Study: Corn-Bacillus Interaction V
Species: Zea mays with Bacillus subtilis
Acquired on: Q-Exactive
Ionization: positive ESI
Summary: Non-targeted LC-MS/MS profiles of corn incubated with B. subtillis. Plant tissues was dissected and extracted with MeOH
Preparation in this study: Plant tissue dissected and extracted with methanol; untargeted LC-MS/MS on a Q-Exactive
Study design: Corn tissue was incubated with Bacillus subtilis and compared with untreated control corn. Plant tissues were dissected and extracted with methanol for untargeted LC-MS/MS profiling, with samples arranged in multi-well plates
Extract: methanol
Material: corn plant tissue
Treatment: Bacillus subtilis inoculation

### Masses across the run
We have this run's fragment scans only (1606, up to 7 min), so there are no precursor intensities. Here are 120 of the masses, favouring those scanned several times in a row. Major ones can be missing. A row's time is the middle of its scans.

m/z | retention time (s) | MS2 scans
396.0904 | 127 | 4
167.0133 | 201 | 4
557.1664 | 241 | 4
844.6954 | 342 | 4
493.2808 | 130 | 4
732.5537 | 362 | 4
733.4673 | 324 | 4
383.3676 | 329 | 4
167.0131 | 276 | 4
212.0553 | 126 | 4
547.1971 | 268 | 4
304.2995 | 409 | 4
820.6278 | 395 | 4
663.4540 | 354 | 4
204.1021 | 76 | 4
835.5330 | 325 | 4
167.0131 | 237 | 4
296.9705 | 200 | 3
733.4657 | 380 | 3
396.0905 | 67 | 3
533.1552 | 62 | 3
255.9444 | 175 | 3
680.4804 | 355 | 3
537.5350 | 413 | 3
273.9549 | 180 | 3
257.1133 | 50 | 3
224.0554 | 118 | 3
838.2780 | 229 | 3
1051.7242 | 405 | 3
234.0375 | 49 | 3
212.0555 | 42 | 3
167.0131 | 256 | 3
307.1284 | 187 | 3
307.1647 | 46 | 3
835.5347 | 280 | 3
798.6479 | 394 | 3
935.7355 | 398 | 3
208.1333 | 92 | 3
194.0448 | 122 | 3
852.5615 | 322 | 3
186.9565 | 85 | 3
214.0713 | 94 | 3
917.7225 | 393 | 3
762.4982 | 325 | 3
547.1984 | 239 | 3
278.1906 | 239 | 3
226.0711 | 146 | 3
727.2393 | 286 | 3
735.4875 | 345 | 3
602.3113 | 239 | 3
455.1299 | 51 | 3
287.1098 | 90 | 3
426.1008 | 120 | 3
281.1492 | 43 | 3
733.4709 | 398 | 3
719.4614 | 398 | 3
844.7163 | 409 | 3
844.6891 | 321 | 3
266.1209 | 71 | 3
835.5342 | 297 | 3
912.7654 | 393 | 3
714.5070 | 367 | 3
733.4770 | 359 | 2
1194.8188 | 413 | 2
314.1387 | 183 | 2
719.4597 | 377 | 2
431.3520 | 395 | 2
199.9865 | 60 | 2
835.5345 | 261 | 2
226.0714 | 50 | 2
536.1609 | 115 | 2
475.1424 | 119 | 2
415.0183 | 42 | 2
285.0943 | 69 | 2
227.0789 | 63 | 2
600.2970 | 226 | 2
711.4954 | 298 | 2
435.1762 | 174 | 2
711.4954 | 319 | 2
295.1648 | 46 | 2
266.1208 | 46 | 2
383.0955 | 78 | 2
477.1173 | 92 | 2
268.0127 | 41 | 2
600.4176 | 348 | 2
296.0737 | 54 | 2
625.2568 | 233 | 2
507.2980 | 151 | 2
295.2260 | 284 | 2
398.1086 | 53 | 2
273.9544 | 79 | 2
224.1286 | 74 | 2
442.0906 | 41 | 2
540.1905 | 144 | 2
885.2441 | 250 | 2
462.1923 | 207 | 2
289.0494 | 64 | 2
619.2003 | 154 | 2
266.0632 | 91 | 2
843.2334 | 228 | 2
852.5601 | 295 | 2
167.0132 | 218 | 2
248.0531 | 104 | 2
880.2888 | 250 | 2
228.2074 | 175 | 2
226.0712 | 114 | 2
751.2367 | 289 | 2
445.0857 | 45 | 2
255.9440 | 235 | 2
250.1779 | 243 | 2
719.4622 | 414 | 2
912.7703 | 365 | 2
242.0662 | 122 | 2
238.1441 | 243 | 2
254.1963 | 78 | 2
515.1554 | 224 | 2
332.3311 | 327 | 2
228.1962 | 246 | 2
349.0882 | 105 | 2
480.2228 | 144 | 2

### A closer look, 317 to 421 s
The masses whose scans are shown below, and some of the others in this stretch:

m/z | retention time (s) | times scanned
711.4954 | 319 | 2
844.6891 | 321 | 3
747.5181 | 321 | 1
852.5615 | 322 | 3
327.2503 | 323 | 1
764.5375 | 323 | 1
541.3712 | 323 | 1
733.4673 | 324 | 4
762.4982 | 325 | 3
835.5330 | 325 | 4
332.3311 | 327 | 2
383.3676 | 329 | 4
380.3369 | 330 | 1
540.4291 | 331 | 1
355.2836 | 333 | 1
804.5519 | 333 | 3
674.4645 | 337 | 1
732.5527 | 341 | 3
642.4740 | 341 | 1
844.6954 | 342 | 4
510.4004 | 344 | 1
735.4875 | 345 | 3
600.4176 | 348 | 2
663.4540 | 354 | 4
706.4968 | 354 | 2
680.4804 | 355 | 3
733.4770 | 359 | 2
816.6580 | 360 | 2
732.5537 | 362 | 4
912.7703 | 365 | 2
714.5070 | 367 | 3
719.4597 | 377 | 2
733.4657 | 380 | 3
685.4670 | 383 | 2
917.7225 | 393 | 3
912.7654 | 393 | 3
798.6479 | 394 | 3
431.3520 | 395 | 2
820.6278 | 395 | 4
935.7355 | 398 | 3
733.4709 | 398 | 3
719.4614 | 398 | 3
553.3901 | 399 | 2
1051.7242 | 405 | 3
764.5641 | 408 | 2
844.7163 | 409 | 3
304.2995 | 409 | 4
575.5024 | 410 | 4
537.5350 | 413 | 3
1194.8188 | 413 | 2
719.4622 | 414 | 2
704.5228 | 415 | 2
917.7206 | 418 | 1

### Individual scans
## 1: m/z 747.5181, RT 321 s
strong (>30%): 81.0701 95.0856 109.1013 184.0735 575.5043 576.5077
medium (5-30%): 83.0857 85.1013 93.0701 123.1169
Low-mass fragments fit 123.1169 C9H15+, 109.1013 C8H13+, 95.0856 C7H11+, 93.0701 C7H9+, 85.1013 C6H13+, 83.0857 C6H11+, 81.0701 C6H9+. No formula scored well. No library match.

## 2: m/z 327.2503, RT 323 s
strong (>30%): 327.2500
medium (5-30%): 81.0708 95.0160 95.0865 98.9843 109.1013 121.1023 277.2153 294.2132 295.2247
Composition C17H36NaO4+; not identified further. Another ion of the same compound would help confirm this.

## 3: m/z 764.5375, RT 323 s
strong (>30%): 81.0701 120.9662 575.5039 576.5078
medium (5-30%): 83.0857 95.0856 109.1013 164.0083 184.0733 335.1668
Low-mass fragments fit 109.1013 C8H13+, 95.0856 C7H11+, 83.0857 C6H11+, 81.0701 C6H9+. No formula scored well. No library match.

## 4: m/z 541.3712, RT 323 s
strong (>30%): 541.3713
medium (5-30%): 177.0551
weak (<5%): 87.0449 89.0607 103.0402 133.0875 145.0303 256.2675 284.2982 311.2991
Low-mass fragments fit 87.0449 C4H7O2+. No formula scored well. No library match.

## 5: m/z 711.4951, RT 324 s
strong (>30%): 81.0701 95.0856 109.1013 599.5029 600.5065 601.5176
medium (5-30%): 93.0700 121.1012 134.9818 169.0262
[M+H]+ of C40H71O8P; a weak lead is CCCCCC=CCC=CCCCCCCCC(=O)OCC(COP(=O)(O)OC)OC(=O)CCCCCCCC=CCC=CCCCCC or something close to it. Class: Glycerophospholipids.
Peak assignments:
  m/z 81.0701 C6H9+
  m/z 93.0700 C7H9+
  m/z 95.0856 C7H11+
  m/z 109.1013 C8H13+
  m/z 121.1012 C9H13+
  m/z 169.0262 C4H10O5P+
  m/z 599.5029 C39H67O4+
  m/z 601.5176 C39H69O4+

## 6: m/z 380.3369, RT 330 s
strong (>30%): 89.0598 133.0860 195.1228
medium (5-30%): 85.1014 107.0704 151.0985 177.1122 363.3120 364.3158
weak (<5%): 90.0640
Likely 3,6,9,12-Tetraoxatetracosan-1-ol, CCCCCCCCCCCCOCCOCCOCCOCCO or a close isomer (C20H42O5, [M+NH4]+). Class: Organooxygen compounds.
Peak assignments:
  m/z 85.1014 C6H13+
  m/z 107.0704 C4H11O3+
  m/z 195.1228 C8H19O5+
  m/z 363.3120 C20H43O5+

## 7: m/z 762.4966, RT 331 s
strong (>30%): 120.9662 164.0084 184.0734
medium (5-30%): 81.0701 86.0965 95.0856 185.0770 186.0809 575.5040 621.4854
Low-mass fragments fit 95.0856 C7H11+, 86.0965 C5H12N+, 81.0701 C6H9+. No formula scored well. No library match.

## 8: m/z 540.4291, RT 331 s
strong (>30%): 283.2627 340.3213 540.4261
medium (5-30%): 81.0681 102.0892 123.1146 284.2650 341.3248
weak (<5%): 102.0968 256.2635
Likely formula C31H57NO6 ([M+H]+, ion C31H58NO6+). Class: Fatty Acyls.
Peak assignments:
  m/z 256.2635 C16H34NO+
  m/z 283.2627 C18H35O2+
  m/z 340.3213 C21H42NO2+
  m/z 540.4261 C31H58NO6+ precursor
Possible structures for C31H57NO6 [M+H]+ (probability):
  CCCCCCCCCCCCCCCC(=O)OCCN1C(C)(C)CC(OC(=O)CCC(=O)O)CC1(C)C (in silico): 0.23
  none of these: 0.77

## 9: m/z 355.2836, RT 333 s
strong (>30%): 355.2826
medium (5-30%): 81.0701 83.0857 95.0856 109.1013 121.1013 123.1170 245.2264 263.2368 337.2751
Likely formula C21H38O4 ([M+H]+, ion C21H39O4+).
Peak assignments:
  m/z 81.0701 C6H9+
  m/z 83.0857 C6H11+
  m/z 95.0856 C7H11+
  m/z 109.1013 C8H13+
  m/z 121.1013 C9H13+
  m/z 123.1170 C9H15+
  m/z 245.2264 C18H29+
  m/z 263.2368 C18H31O+
  m/z 337.2751 C21H37O3+
  m/z 355.2826 C21H39O4+ precursor

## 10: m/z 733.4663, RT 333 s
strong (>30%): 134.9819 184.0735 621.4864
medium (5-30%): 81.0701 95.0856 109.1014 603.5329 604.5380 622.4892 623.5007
Low-mass fragments fit 109.1014 C8H13+, 95.0856 C7H11+, 81.0701 C6H9+. No formula scored well. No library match.

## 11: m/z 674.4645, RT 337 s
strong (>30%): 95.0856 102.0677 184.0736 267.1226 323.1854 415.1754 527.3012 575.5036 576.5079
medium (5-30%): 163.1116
Low-mass fragments fit 95.0856 C7H11+. No formula scored well. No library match.

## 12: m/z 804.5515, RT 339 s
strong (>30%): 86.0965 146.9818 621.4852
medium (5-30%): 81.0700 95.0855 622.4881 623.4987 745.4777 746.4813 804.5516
Tentatively the lipid PC 36:4 (C44H80NO8P, [M+Na]+).
Peak assignments:
  m/z 81.0700 C6H9+
  m/z 86.0965 C5H12N+
  m/z 95.0855 C7H11+
  m/z 146.9818 C2H5NaO4P+
  m/z 745.4777 C41H71NaO8P+
  m/z 804.5516 C44H80NNaO8P+ precursor

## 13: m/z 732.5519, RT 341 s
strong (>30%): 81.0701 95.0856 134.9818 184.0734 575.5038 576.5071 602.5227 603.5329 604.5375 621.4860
Ion formula probably C40H79NO8P+.
Peak assignments:
  m/z 81.0701 C6H9+
  m/z 95.0856 C7H11+
  m/z 184.0734 C5H15NO4P+
  m/z 575.5038 C37H67O4+
  m/z 603.5329 C39H71O4+
  m/z 621.4860 C34H70O7P+

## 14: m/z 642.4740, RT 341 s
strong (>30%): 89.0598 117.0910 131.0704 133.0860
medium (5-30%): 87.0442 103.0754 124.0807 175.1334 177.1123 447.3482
Low-mass fragments fit 133.0860 C6H13O3+, 131.0704 C6H11O3+, 117.0910 C6H13O2+, 103.0754 C5H11O2+, 89.0598 C4H9O2+, 87.0442 C4H7O2+. Commonly read as 133.0860 (polyethylene glycol unit), 89.0598 (polyethylene glycol unit), though other structures fit. No formula scored well. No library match.

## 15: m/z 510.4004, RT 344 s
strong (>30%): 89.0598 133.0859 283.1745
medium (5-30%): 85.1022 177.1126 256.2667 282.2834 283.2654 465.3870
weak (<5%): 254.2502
Likely formula C26H52O8 ([M+NH4]+, ion C26H56NO8+).
Peak assignments:
  m/z 85.1022 C6H13+
  m/z 89.0598 C4H9O2+
  m/z 133.0859 C6H13O3+
  m/z 177.1126 C8H17O4+
  m/z 283.1745 C12H27O7+
Possible structures for C26H52O8 [M+NH4]+ (probability):
  CCCCCCCCCCCCCC(=O)OCCOCCOCCOCCOCCOCCO: 0.28
  none of these: 0.72

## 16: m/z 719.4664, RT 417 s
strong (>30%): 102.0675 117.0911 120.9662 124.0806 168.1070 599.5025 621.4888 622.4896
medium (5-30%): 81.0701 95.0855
Ion formula probably C39H69NaO8P+. Another ion of the same compound would help confirm this.

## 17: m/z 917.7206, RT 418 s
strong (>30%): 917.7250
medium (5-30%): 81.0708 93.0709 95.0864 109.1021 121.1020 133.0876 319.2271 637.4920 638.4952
Ion formula probably C57H98NaO7+.
Peak assignments:
  m/z 81.0708 C6H9+
  m/z 95.0864 C7H11+
  m/z 109.1021 C8H13+
  m/z 121.1020 C9H13+
  m/z 319.2271 C20H31O3+
  m/z 917.7250 C57H98NaO7+ precursor

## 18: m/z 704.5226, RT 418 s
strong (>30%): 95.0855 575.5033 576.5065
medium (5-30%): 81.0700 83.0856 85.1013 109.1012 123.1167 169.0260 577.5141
Likely formula C38H71O8P ([M+NH4]+, ion C38H75NO8P+). Class: Glycerophospholipids.
Peak assignments:
  m/z 81.0700 C6H9+
  m/z 83.0856 C6H11+
  m/z 85.1013 C6H13+
  m/z 95.0855 C7H11+
  m/z 109.1012 C8H13+
  m/z 123.1167 C9H15+
  m/z 169.0260 C4H10O5P+
  m/z 575.5033 C37H67O4+

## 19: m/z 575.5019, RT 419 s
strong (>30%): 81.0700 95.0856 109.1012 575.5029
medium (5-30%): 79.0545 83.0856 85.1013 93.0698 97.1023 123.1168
Ion formula probably C37H67O4+. This spectrum alone may not be enough to confirm it.
Peak assignments:
  m/z 79.0545 C6H7+
  m/z 81.0700 C6H9+
  m/z 83.0856 C6H11+
  m/z 85.1013 C6H13+
  m/z 93.0698 C7H9+
  m/z 95.0856 C7H11+
  m/z 109.1012 C8H13+
  m/z 123.1168 C9H15+
  m/z 575.5029 C37H67O4+ precursor

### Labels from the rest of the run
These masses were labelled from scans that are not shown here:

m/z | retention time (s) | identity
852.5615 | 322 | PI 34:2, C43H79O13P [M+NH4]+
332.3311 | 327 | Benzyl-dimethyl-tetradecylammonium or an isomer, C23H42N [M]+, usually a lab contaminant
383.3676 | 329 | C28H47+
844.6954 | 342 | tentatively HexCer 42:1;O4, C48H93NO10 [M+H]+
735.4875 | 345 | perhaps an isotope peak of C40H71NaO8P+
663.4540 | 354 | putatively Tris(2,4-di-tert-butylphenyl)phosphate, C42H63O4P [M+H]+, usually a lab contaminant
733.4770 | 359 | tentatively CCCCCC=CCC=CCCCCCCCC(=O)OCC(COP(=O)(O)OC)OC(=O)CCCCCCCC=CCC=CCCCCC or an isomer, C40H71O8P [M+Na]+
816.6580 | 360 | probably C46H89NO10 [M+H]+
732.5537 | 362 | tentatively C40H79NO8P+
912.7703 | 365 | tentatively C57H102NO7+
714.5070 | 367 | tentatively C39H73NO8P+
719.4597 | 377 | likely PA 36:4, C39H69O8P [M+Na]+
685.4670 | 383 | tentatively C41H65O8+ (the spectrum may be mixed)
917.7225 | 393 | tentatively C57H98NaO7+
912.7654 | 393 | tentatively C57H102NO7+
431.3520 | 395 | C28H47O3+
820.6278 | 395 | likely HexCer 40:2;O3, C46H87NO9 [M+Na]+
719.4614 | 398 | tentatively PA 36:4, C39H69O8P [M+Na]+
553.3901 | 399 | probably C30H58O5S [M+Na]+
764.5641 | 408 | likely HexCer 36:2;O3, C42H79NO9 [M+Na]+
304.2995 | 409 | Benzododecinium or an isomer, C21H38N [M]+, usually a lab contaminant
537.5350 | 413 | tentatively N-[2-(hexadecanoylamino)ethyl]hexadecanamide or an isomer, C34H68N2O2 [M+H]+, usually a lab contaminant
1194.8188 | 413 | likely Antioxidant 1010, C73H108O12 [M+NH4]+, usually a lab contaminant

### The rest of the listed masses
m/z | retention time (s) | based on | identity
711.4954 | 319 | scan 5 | tentatively CCCCCC=CCC=CCCCCCCCC(=O)OCC(COP(=O)(O)OC)OC(=O)CCCCCCCC=CCC=CCCCCC or an isomer, C40H71O8P [M+H]+
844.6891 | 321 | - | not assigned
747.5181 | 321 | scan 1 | not assigned
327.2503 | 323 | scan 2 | probably C17H36NaO4+
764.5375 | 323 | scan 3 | not assigned
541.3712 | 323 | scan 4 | not assigned
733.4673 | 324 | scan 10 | not assigned
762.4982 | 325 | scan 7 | not assigned
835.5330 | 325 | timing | probably [M+H]+ of the molecule that gives 852.5615 (PI 34:2)
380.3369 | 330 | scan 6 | likely 3,6,9,12-Tetraoxatetracosan-1-ol or an isomer, C20H42O5 [M+NH4]+, usually a lab contaminant
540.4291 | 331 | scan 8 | probably C31H57NO6 [M+H]+
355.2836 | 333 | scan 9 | probably C21H38O4 [M+H]+
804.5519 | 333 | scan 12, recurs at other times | tentatively PC 36:4, C44H80NO8P [M+Na]+ (perhaps background, or a peak's tail)
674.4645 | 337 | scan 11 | not assigned
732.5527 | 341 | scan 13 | tentatively C40H79NO8P+
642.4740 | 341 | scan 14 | not assigned
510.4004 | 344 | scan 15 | probably C26H52O8 [M+NH4]+
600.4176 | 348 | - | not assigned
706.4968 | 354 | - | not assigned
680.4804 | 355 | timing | probably [M+NH4]+ of the molecule that gives 663.4540 (putatively Tris(2,4-di-tert-butylphenyl)phosphate), usually a lab contaminant
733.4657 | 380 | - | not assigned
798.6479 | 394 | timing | probably [M+H]+ of the molecule that gives 820.6278 (likely HexCer 40:2;O3)
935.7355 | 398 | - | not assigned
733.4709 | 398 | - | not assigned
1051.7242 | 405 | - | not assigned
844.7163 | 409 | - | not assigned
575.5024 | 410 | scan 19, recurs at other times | tentatively C37H67O4+ (perhaps background, or a peak's tail)
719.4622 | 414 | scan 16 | tentatively C39H69NaO8P+
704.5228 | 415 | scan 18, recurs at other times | probably C38H71O8P [M+NH4]+ (perhaps background, or a peak's tail)
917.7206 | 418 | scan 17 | tentatively C57H98NaO7+

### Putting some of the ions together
- At 322 s, 2 masses probably come from one molecule, PI 34:2 (C43H79O13P): 852.5615 [M+NH4]+ and 835.5330 [M+H]+.
- At 354 s, 2 masses probably come from one molecule, putatively Tris(2,4-di-tert-butylphenyl)phosphate (C42H63O4P), usually a lab contaminant: 663.4540 [M+H]+ and 680.4804 [M+NH4]+.
- At 395 s, 2 masses probably come from one molecule, likely HexCer 40:2;O3 (C46H87NO9): 820.6278 [M+Na]+ and 798.6479 [M+H]+.